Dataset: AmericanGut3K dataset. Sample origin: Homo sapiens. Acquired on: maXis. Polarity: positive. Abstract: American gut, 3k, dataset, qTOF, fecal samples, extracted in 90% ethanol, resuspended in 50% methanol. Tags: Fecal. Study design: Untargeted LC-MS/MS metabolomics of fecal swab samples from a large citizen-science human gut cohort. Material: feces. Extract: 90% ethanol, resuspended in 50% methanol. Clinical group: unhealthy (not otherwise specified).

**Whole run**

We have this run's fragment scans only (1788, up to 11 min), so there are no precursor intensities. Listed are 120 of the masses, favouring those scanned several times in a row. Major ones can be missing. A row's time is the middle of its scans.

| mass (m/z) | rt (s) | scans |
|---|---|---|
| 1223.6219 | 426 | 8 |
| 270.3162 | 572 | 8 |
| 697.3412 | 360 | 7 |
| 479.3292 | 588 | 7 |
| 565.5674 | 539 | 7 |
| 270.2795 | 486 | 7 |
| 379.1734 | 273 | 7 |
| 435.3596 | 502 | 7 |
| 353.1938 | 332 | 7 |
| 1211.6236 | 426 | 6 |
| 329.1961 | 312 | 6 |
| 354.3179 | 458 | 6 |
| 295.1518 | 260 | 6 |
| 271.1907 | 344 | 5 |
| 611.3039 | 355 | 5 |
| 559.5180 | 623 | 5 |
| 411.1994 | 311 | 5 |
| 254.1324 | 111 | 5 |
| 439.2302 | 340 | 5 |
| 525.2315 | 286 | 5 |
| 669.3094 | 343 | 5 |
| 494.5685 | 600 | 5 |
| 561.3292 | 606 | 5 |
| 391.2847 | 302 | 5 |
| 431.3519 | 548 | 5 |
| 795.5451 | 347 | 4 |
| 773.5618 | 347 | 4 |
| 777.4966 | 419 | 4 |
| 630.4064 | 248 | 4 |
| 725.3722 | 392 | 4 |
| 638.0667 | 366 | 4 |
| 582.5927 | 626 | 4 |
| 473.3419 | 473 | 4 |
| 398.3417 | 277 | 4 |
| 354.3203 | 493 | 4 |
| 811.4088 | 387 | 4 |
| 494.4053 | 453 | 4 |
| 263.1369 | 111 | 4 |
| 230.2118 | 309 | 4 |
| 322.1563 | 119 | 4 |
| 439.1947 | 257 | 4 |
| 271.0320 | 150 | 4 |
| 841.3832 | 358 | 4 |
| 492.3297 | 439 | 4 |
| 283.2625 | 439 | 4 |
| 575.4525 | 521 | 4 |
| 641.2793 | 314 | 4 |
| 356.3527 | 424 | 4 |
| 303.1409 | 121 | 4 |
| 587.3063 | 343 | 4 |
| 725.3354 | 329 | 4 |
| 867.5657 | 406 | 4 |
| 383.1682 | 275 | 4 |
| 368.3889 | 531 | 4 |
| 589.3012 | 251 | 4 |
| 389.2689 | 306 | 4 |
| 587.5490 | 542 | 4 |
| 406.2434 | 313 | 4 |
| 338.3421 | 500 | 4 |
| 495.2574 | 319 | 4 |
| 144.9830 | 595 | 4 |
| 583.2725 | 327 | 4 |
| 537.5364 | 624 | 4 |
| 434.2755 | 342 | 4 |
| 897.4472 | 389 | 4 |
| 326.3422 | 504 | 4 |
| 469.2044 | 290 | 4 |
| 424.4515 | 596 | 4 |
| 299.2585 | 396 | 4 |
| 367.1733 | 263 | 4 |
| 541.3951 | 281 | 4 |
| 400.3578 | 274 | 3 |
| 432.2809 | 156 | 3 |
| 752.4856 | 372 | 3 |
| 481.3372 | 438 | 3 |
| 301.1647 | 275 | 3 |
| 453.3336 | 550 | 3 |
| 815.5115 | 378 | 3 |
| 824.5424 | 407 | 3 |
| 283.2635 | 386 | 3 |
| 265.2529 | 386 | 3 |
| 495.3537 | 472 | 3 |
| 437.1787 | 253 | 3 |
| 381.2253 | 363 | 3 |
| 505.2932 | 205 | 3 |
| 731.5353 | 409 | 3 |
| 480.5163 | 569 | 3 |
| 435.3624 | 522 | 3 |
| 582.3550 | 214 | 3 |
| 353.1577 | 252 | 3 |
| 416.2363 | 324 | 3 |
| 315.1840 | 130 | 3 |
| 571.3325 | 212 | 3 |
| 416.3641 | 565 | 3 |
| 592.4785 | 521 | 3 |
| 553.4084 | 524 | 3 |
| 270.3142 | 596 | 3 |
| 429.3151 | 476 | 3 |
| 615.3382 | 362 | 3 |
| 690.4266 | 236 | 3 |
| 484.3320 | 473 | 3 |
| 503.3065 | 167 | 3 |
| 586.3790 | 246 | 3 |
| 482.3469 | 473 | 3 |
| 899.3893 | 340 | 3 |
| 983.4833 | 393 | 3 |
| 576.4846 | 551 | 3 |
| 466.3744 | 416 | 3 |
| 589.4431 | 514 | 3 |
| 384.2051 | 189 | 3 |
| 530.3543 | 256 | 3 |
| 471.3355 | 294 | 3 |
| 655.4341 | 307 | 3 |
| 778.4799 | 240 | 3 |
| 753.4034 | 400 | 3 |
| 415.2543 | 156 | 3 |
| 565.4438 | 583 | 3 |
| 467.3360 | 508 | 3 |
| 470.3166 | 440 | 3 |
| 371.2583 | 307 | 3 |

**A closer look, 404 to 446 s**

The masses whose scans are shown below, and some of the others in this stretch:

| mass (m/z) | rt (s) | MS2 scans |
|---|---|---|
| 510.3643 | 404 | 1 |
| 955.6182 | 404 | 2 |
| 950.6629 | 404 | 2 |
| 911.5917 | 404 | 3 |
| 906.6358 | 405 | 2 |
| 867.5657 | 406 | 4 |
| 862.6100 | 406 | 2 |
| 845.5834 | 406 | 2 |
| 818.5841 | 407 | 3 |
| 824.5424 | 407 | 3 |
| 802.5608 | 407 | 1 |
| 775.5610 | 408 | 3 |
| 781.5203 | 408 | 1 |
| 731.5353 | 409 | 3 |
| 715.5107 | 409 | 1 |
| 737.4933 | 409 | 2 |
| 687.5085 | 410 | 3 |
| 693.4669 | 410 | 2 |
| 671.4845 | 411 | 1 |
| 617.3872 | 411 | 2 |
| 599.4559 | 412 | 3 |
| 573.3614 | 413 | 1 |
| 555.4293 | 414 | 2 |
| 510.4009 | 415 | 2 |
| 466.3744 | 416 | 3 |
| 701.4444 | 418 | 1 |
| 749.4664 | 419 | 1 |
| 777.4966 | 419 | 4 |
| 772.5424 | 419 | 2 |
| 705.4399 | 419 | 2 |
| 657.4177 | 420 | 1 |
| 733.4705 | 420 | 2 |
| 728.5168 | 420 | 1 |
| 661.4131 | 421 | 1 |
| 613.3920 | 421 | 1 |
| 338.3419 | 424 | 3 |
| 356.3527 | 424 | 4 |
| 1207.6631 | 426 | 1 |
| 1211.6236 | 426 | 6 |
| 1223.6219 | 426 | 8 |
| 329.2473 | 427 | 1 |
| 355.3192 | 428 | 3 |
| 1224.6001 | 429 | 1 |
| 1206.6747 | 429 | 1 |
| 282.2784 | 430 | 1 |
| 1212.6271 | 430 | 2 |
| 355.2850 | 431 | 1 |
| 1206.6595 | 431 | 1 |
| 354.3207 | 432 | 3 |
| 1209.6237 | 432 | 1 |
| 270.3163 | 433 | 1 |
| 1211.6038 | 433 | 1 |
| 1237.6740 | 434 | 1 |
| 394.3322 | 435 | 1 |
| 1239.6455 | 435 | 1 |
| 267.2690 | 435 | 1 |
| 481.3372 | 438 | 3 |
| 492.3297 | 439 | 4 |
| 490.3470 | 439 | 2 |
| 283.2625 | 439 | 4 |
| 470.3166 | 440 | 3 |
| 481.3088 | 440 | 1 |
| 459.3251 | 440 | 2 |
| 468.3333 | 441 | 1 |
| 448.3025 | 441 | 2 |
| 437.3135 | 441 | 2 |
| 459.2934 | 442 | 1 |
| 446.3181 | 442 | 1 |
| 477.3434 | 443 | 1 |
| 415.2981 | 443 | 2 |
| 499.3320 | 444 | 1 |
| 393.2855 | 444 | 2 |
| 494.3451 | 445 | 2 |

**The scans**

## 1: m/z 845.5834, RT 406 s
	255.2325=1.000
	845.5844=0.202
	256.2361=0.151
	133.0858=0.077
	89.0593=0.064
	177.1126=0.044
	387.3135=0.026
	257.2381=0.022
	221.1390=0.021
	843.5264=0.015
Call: [M+H]+ of C42H84O16; a weak lead is CCCCCCCCCCCCCC(=O)OCCOCCOCCOCCOCCOCCOCCOCCOCCOCCOCCOCCOCCOCCO or something close to it. Estimated probability 0.62.
Peaks:
89.0593 C4H9O2+
255.2325 C16H31O2+
845.5844 precursor

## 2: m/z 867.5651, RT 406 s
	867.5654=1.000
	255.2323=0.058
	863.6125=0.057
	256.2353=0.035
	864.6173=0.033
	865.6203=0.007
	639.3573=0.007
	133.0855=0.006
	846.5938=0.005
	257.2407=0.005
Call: Comes out with scan 1, and the two masses fit one molecule, C42H84O16, as [M+H]+ there and [M+Na]+ here. The ion is then C42H84NaO16+.

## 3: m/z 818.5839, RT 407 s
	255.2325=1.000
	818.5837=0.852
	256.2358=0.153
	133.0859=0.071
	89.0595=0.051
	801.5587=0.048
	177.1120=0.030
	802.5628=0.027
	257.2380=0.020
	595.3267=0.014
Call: [M+NH4]+ of C40H80O15; probably CCCCCCCCCCCCCC(=O)OCCOCCOCCOCCOCCOCCOCCOCCOCCOCCOCCOCCOCCO or a near isomer. Estimated probability 0.78. Class: Fatty Acyls.
Peaks:
89.0595 C4H9O2+
255.2325 C16H31O2+
801.5587 C40H81O15+
818.5837 precursor

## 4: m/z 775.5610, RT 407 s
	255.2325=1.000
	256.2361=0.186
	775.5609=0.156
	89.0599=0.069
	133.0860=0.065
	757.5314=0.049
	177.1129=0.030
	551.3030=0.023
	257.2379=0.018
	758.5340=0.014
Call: Best ion formula, uncertain: C39H81O14+. What was isolated is the M+2 isotope of that ion. Estimated probability 0.66.

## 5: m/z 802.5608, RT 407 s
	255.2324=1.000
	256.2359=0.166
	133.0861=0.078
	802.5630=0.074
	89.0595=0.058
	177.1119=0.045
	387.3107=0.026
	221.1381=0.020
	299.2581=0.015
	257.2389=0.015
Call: By mass alone: 89.0595 C4H9O2+.

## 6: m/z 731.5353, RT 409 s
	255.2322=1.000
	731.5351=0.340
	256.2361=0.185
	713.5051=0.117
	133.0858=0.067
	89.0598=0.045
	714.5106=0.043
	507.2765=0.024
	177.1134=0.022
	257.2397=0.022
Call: Best ion formula, uncertain: C37H77O13+. What was isolated is the M+2 isotope of that ion. Estimated probability 0.60.

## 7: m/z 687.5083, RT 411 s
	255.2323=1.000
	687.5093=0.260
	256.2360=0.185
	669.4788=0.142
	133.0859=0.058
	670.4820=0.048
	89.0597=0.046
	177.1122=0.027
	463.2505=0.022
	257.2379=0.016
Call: Best ion formula, uncertain: C35H73O12+. What was isolated is the M+2 isotope of that ion. Estimated probability 0.69.

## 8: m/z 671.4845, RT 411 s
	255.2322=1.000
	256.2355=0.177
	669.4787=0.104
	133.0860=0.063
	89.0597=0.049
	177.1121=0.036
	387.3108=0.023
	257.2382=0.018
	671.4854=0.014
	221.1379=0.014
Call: Best ion formula, uncertain: C36H72KO8+. Estimated probability 0.70.
Structure candidates for C36H72O8 [M+K]+, most likely first:
CCCCCCCCCCCCCC(=O)OCCOCCOCCOCCOCCOCCOCCCCCCCCCC (in silico), p=0.17
none of these, p=0.83
Peaks:
255.2322 C16H31O2+

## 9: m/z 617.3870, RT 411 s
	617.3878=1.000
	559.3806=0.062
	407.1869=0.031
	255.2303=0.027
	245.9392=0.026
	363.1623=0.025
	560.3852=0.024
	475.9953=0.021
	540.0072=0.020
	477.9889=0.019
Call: Ion C30H58NaO11+, likely [M+Na]+ of C30H58O11; structure open.

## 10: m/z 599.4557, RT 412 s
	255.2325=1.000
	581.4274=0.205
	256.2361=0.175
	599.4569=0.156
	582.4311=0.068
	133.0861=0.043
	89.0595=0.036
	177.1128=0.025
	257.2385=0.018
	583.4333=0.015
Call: Best ion formula, uncertain: C31H65O10+. What was isolated is the M+2 isotope of that ion. Estimated probability 0.63.

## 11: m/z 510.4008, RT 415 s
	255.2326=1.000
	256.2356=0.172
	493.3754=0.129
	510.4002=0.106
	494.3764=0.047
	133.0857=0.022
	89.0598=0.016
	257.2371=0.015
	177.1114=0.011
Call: [M+NH4]+ of C26H52O8; a weak lead is CCCCCCCCCCCCCC(=O)OCCOCCOCCOCCOCCOCCO or something close to it. Estimated probability 0.60. Class: Fatty Acyls.
Peaks:
255.2326 C16H31O2+
493.3754 C26H53O8+
510.4002 precursor

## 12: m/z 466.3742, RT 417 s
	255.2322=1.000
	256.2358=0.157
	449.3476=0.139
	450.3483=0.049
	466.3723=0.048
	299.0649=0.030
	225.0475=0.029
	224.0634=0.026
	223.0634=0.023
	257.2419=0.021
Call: [M+NH4]+ of C24H48O7; a weak lead is CCCCCCCCCCCCCC(=O)OCCOCCOCCOCCOCCO or something close to it. Estimated probability 0.66. Class: Fatty Acyls.
Peaks:
255.2322 C16H31O2+
449.3476 C24H49O7+
466.3723 precursor

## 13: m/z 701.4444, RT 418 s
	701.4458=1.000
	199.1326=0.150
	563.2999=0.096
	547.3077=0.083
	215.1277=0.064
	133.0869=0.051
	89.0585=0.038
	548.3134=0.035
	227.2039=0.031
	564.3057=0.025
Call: Ion C35H66NaO12+, likely [M+Na]+ of C35H66O12; structure open. Another ion of the same compound would help confirm this. Estimated probability 0.77.
Peaks:
199.1326 C11H19O3+
215.1277 C11H19O4+
563.2999 C25H48NaO12+
701.4458 precursor

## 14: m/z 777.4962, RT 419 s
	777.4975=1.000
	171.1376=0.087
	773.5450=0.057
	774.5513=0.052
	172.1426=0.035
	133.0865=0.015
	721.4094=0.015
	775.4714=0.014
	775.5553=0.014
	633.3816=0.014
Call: Best ion formula, uncertain: C38H74NaO14+.

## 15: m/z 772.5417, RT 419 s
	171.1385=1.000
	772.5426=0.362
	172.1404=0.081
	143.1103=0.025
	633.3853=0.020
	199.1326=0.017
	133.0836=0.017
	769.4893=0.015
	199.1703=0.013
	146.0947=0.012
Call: [M+NH4]+ of C38H74O14, probably CCCCCCCC(=O)OCCOCCOCCOCCOCCOCCOCCOCCOCCOCCOCCOC(=O)CCCCCCC. Estimated probability 0.72. Class: Glycerolipids.
Structure candidates for C38H74O14 [M+NH4]+, most likely first:
CCCCCCCC(=O)OCCOCCOCCOCCOCCOCCOCCOCCOCCOCCOCCOC(=O)CCCCCCC, p=0.72
CCCCCCCC(=O)OCCOCCOCCOCCOCCOCCOCCOCCOCCOCCOCCOC(=O)C(CC)CCCC, p=0.06
CCCCC(CC)C(=O)OCCOCCOCCOCCOCCOCCOCCOCCOCCOCCOCCOC(=O)C(CC)CCCC, p=0.04
none of these, p=0.18
Peaks:
171.1385 C10H19O2+ from *CCOC(=O)CCCCCCC

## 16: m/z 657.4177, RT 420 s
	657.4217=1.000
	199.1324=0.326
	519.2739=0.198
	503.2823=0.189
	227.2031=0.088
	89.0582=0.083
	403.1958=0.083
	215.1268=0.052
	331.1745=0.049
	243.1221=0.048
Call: No confident match or formula.

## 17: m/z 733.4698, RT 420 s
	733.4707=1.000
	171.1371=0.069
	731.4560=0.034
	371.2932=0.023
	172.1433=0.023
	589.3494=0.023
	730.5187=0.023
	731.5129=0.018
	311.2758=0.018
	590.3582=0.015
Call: Ion formula C36H70NaO13+; adduct and structure open. This scan alone may not settle the call.

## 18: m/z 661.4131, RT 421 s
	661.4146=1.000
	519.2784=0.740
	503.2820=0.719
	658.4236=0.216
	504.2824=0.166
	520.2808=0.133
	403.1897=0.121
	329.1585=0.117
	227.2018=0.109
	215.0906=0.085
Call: Ion C32H62NaO12+, likely [M+Na]+ of C32H62O12; structure open. Estimated probability 0.79.
Peaks:
215.0906 C10H15O5+
503.2820 C23H44NaO10+
519.2784 C23H44NaO11+
661.4146 precursor

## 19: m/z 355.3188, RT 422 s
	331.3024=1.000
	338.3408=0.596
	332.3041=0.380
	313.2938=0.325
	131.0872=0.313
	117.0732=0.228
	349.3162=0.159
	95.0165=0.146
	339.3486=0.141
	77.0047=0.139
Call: Ion formula C22H43O3+; adduct and structure open. This scan alone may not settle the call. Some main peaks are unassigned, so the spectrum may be mixed.

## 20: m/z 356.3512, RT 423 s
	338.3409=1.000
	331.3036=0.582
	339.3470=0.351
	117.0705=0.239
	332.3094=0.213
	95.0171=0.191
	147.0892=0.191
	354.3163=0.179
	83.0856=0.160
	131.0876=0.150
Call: Ion formula C22H46NO2+; adduct and structure open.

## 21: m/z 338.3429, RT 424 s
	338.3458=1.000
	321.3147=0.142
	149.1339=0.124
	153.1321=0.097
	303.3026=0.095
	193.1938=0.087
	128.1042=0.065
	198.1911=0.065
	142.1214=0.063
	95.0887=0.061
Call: Precursor loses NH3 to 321.3147.

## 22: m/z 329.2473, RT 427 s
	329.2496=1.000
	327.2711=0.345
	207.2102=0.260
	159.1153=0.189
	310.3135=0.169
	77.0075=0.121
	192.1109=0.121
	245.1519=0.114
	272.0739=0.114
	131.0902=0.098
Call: Best ion formula, uncertain: C22H33O2+.

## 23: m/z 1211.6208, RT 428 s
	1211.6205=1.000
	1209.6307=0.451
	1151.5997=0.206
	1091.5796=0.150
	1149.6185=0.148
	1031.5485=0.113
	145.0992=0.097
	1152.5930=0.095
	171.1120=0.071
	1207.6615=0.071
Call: Precursor loses C2H4O2 to 1151.5997.

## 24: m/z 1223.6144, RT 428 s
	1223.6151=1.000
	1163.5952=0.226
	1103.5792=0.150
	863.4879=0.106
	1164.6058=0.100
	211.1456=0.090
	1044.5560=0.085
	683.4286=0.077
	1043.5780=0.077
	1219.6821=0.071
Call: Precursor loses C2H4O2 to 1163.5952.

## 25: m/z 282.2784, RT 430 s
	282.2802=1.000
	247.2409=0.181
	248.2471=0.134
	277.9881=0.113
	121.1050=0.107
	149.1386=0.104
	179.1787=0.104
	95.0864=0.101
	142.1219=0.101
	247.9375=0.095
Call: Best ion formula, uncertain: C18H36NO+.

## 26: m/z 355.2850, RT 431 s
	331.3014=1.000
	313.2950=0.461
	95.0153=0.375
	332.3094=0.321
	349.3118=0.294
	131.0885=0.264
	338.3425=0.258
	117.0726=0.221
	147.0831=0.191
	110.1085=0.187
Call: Best ion formula, uncertain: C21H39O4+. Some main peaks are unassigned, so the spectrum may be mixed.

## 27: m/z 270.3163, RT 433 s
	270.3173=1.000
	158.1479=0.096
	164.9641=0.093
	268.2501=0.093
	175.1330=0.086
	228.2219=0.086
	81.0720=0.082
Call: Best ion formula, uncertain: C18H40N+.

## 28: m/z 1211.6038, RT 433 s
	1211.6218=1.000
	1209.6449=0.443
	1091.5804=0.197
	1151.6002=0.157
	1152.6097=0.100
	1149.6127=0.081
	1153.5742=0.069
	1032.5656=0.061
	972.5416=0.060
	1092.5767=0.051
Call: Best ion formula, uncertain: C57H95O27+.

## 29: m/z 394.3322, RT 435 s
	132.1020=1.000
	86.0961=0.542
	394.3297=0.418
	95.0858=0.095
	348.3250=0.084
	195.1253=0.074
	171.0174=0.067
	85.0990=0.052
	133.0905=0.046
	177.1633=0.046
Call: C24H43NO3, [M+H]+: FA 18:2 amide of leucine or an isomer (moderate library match). Class: N-acyl amide.
Peaks:
86.0961 C5H12N+
95.0858 C7H11+
132.1020 C6H14NO2+
348.3250 C23H42NO+
394.3297 precursor

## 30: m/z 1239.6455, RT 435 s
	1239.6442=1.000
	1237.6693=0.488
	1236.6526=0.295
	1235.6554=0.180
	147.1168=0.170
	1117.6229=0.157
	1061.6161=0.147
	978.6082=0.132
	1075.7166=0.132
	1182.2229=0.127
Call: By mass alone: 147.1168 C11H15+.

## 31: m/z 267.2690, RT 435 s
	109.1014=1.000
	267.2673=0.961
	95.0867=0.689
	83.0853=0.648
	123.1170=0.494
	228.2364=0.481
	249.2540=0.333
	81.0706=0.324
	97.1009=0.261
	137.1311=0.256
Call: Ion formula C18H35O+; adduct and structure open. This scan alone may not settle the call. Estimated probability 0.98.
Peaks:
81.0706 C6H9+
83.0853 C6H11+
97.1009 C7H13+
109.1014 C8H13+
123.1170 C9H15+
267.2673 precursor

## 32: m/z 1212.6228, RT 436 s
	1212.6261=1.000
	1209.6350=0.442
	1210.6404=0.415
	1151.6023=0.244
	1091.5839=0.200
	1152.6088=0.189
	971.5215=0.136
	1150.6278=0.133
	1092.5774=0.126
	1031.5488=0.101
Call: Unknown.

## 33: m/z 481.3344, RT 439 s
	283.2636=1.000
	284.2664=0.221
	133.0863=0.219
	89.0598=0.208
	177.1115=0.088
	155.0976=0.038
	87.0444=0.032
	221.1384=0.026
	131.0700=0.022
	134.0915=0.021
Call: By mass alone: 89.0598 C4H9O2+. Commonly read as 89.0598 (polyethylene glycol unit), though other structures fit.

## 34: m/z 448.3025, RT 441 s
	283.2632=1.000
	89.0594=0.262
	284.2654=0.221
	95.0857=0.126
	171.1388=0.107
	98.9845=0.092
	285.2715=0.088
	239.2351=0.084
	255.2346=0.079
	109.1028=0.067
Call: Best ion formula, uncertain: C26H42NO5+. This scan alone may not settle the call. Estimated probability 0.76.
Peaks:
95.0857 C7H11+
171.1388 C10H19O2+
283.2632 C18H35O2+

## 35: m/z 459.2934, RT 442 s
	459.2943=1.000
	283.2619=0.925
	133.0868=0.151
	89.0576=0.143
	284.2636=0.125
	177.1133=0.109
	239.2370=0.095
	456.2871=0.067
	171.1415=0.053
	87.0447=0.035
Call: Best ion formula, uncertain: C24H43O8+. This scan alone may not settle the call. Estimated probability 0.79.
Peaks:
239.2370 C16H31O+
283.2619 C18H35O2+
459.2943 precursor

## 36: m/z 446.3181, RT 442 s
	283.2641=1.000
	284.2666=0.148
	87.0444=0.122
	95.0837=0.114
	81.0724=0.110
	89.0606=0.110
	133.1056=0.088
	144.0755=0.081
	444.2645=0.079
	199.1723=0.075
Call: By mass alone: 89.0606 C4H9O2+, 87.0444 C4H7O2+.

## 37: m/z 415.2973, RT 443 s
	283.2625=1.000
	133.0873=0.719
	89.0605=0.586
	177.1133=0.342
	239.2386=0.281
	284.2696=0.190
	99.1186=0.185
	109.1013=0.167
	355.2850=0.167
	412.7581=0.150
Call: By mass alone: 109.1013 C8H13+, 89.0605 C4H9O2+. Commonly read as 89.0605 (polyethylene glycol unit), though other structures fit.

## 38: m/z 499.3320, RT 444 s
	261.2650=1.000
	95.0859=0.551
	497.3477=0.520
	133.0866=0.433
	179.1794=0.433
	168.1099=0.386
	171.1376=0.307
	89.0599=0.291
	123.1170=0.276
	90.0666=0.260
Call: By mass alone: 123.1170 C9H15+, 95.0859 C7H11+, 89.0599 C4H9O2+. Commonly read as 89.0599 (polyethylene glycol unit), though other structures fit.

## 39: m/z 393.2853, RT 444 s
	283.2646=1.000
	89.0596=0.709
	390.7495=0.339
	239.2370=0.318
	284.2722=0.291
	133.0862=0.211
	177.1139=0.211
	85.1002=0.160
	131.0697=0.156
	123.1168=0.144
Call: By mass alone: 123.1168 C9H15+, 89.0596 C4H9O2+, 85.1002 C6H13+. Commonly read as 89.0596 (polyethylene glycol unit), though other structures fit.

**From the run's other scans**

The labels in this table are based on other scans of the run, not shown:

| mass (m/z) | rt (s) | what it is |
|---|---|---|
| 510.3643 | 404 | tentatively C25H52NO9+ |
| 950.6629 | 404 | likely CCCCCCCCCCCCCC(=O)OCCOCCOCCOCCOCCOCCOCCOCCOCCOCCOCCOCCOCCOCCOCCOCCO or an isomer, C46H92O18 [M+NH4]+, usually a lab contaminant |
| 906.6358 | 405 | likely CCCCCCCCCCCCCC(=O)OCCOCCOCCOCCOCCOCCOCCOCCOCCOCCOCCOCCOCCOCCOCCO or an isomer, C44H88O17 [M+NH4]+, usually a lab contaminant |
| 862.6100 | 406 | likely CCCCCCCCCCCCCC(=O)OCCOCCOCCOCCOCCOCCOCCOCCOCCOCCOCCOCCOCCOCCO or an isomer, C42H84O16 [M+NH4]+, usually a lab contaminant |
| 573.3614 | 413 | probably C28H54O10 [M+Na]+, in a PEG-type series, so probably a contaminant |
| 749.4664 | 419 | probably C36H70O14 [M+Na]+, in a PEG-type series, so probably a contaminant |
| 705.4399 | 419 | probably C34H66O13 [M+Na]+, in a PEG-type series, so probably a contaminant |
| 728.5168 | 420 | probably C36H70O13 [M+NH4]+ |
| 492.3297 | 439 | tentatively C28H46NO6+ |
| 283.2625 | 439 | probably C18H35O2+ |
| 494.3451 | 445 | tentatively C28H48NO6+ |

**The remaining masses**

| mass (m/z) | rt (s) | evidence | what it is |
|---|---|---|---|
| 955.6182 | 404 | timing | probably [M+Na]+ of the molecule that gives 950.6629 (C46H92O18), usually a lab contaminant |
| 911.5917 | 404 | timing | probably [M+Na]+ of the molecule that gives 906.6358 (C44H88O17), usually a lab contaminant |
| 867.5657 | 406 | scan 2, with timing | probably [M+Na]+ of the molecule that gives 862.6100 (C42H84O16), usually a lab contaminant |
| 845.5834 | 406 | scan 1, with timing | probably [M+H]+ of the molecule that gives 862.6100 (C42H84O16), usually a lab contaminant |
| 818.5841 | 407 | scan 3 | likely CCCCCCCCCCCCCC(=O)OCCOCCOCCOCCOCCOCCOCCOCCOCCOCCOCCOCCOCCO or an isomer, C40H80O15 [M+NH4]+, usually a lab contaminant |
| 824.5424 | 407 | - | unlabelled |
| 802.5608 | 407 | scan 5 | unlabelled |
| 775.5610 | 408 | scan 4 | perhaps an isotope peak of C39H81O14+ |
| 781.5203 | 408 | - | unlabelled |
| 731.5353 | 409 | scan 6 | perhaps an isotope peak of C37H77O13+ |
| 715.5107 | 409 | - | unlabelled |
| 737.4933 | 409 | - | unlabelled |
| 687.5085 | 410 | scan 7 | perhaps an isotope peak of C35H73O12+ |
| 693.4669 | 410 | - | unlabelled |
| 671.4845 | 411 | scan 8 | tentatively C36H72KO8+ |
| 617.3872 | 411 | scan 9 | probably C30H58O11 [M+Na]+, in a PEG-type series, so probably a contaminant |
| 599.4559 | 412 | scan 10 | perhaps an isotope peak of C31H65O10+ |
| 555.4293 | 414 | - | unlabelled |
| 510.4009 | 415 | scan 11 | tentatively CCCCCCCCCCCCCC(=O)OCCOCCOCCOCCOCCOCCO or an isomer, C26H52O8 [M+NH4]+, usually a lab contaminant |
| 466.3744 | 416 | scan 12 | tentatively CCCCCCCCCCCCCC(=O)OCCOCCOCCOCCOCCO or an isomer, C24H48O7 [M+NH4]+, usually a lab contaminant |
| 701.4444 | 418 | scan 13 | probably C35H66O12 [M+Na]+ |
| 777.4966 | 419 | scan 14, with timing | probably [M+Na]+ of the molecule that gives 772.5424 (C38H74O14), usually a lab contaminant |
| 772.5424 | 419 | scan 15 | likely CCCCCCCC(=O)OCCOCCOCCOCCOCCOCCOCCOCCOCCOCCOCCOC(=O)CCCCCCC, C38H74O14 [M+NH4]+, usually a lab contaminant |
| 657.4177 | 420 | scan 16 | unlabelled |
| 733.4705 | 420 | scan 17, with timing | probably [M+Na]+ of the molecule that gives 728.5168 (C36H70O13) |
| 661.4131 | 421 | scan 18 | probably C32H62O12 [M+Na]+, in a PEG-type series, so probably a contaminant |
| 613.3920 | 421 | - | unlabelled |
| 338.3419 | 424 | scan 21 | unlabelled |
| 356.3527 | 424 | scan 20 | probably C22H46NO2+ |
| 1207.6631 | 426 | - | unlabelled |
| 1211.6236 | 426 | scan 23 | unlabelled |
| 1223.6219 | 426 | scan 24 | unlabelled |
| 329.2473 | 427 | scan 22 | tentatively C22H33O2+ |
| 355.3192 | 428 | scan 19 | probably C22H43O3+ (the spectrum may be mixed) |
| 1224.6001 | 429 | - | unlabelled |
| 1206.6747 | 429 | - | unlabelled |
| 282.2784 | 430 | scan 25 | tentatively C18H36NO+ |
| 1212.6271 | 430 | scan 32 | unlabelled |
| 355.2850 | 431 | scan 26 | tentatively C21H39O4+ (the spectrum may be mixed) |
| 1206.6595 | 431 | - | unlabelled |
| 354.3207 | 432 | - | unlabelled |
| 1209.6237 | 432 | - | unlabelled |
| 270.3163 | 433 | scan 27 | tentatively C18H40N+ |
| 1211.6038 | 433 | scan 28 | tentatively C57H95O27+ |
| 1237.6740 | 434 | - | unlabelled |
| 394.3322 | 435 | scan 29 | tentatively FA 18:2 amide of leucine or an isomer, C24H43NO3 [M+H]+ |
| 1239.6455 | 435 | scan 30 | unlabelled |
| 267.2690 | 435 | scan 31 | probably C18H35O+ |
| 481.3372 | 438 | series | probably a PEG-type polymer or detergent, one of a series with steps of C2H4O |
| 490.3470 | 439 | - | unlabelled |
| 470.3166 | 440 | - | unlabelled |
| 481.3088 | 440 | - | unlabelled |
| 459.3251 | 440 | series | probably a PEG-type polymer or detergent, one of a series with steps of C2H4O |
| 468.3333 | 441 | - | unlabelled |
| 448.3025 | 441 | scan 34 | tentatively C26H42NO5+ |
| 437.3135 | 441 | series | probably a PEG-type polymer or detergent, one of a series with steps of C2H4O |
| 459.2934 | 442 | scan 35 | tentatively C24H43O8+ |
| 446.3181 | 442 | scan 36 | unlabelled |
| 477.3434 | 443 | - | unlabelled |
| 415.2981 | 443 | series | probably a PEG-type polymer or detergent, one of a series with steps of C2H4O |
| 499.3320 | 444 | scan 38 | unlabelled |
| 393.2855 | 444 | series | probably a PEG-type polymer or detergent, one of a series with steps of C2H4O |

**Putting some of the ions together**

- At 404 s, 2 masses probably come from one molecule, likely CCCCCCCCCCCCCC(=O)OCCOCCOCCOCCOCCOCCOCCOCCOCCOCCOCCOCCOCCOCCOCCOCCO or an isomer (C46H92O18), usually a lab contaminant: 950.6629 [M+NH4]+ and 955.6182 [M+Na]+.
- At 405 s, 2 masses probably come from one molecule, likely CCCCCCCCCCCCCC(=O)OCCOCCOCCOCCOCCOCCOCCOCCOCCOCCOCCOCCOCCOCCOCCO or an isomer (C44H88O17), usually a lab contaminant: 906.6358 [M+NH4]+ and 911.5917 [M+Na]+.
- At 406 s, 3 masses probably come from one molecule, likely CCCCCCCCCCCCCC(=O)OCCOCCOCCOCCOCCOCCOCCOCCOCCOCCOCCOCCOCCOCCO or an isomer (C42H84O16), usually a lab contaminant: 862.6100 [M+NH4]+, 845.5834 [M+H]+ and 867.5657 [M+Na]+.
- At 419 s, 2 masses probably come from one molecule, likely CCCCCCCC(=O)OCCOCCOCCOCCOCCOCCOCCOCCOCCOCCOCCOC(=O)CCCCCCC (C38H74O14), usually a lab contaminant: 772.5424 [M+NH4]+ and 777.4966 [M+Na]+.
- At 420 s, 2 masses probably come from one molecule, C36H70O13: 728.5168 [M+NH4]+ and 733.4705 [M+Na]+.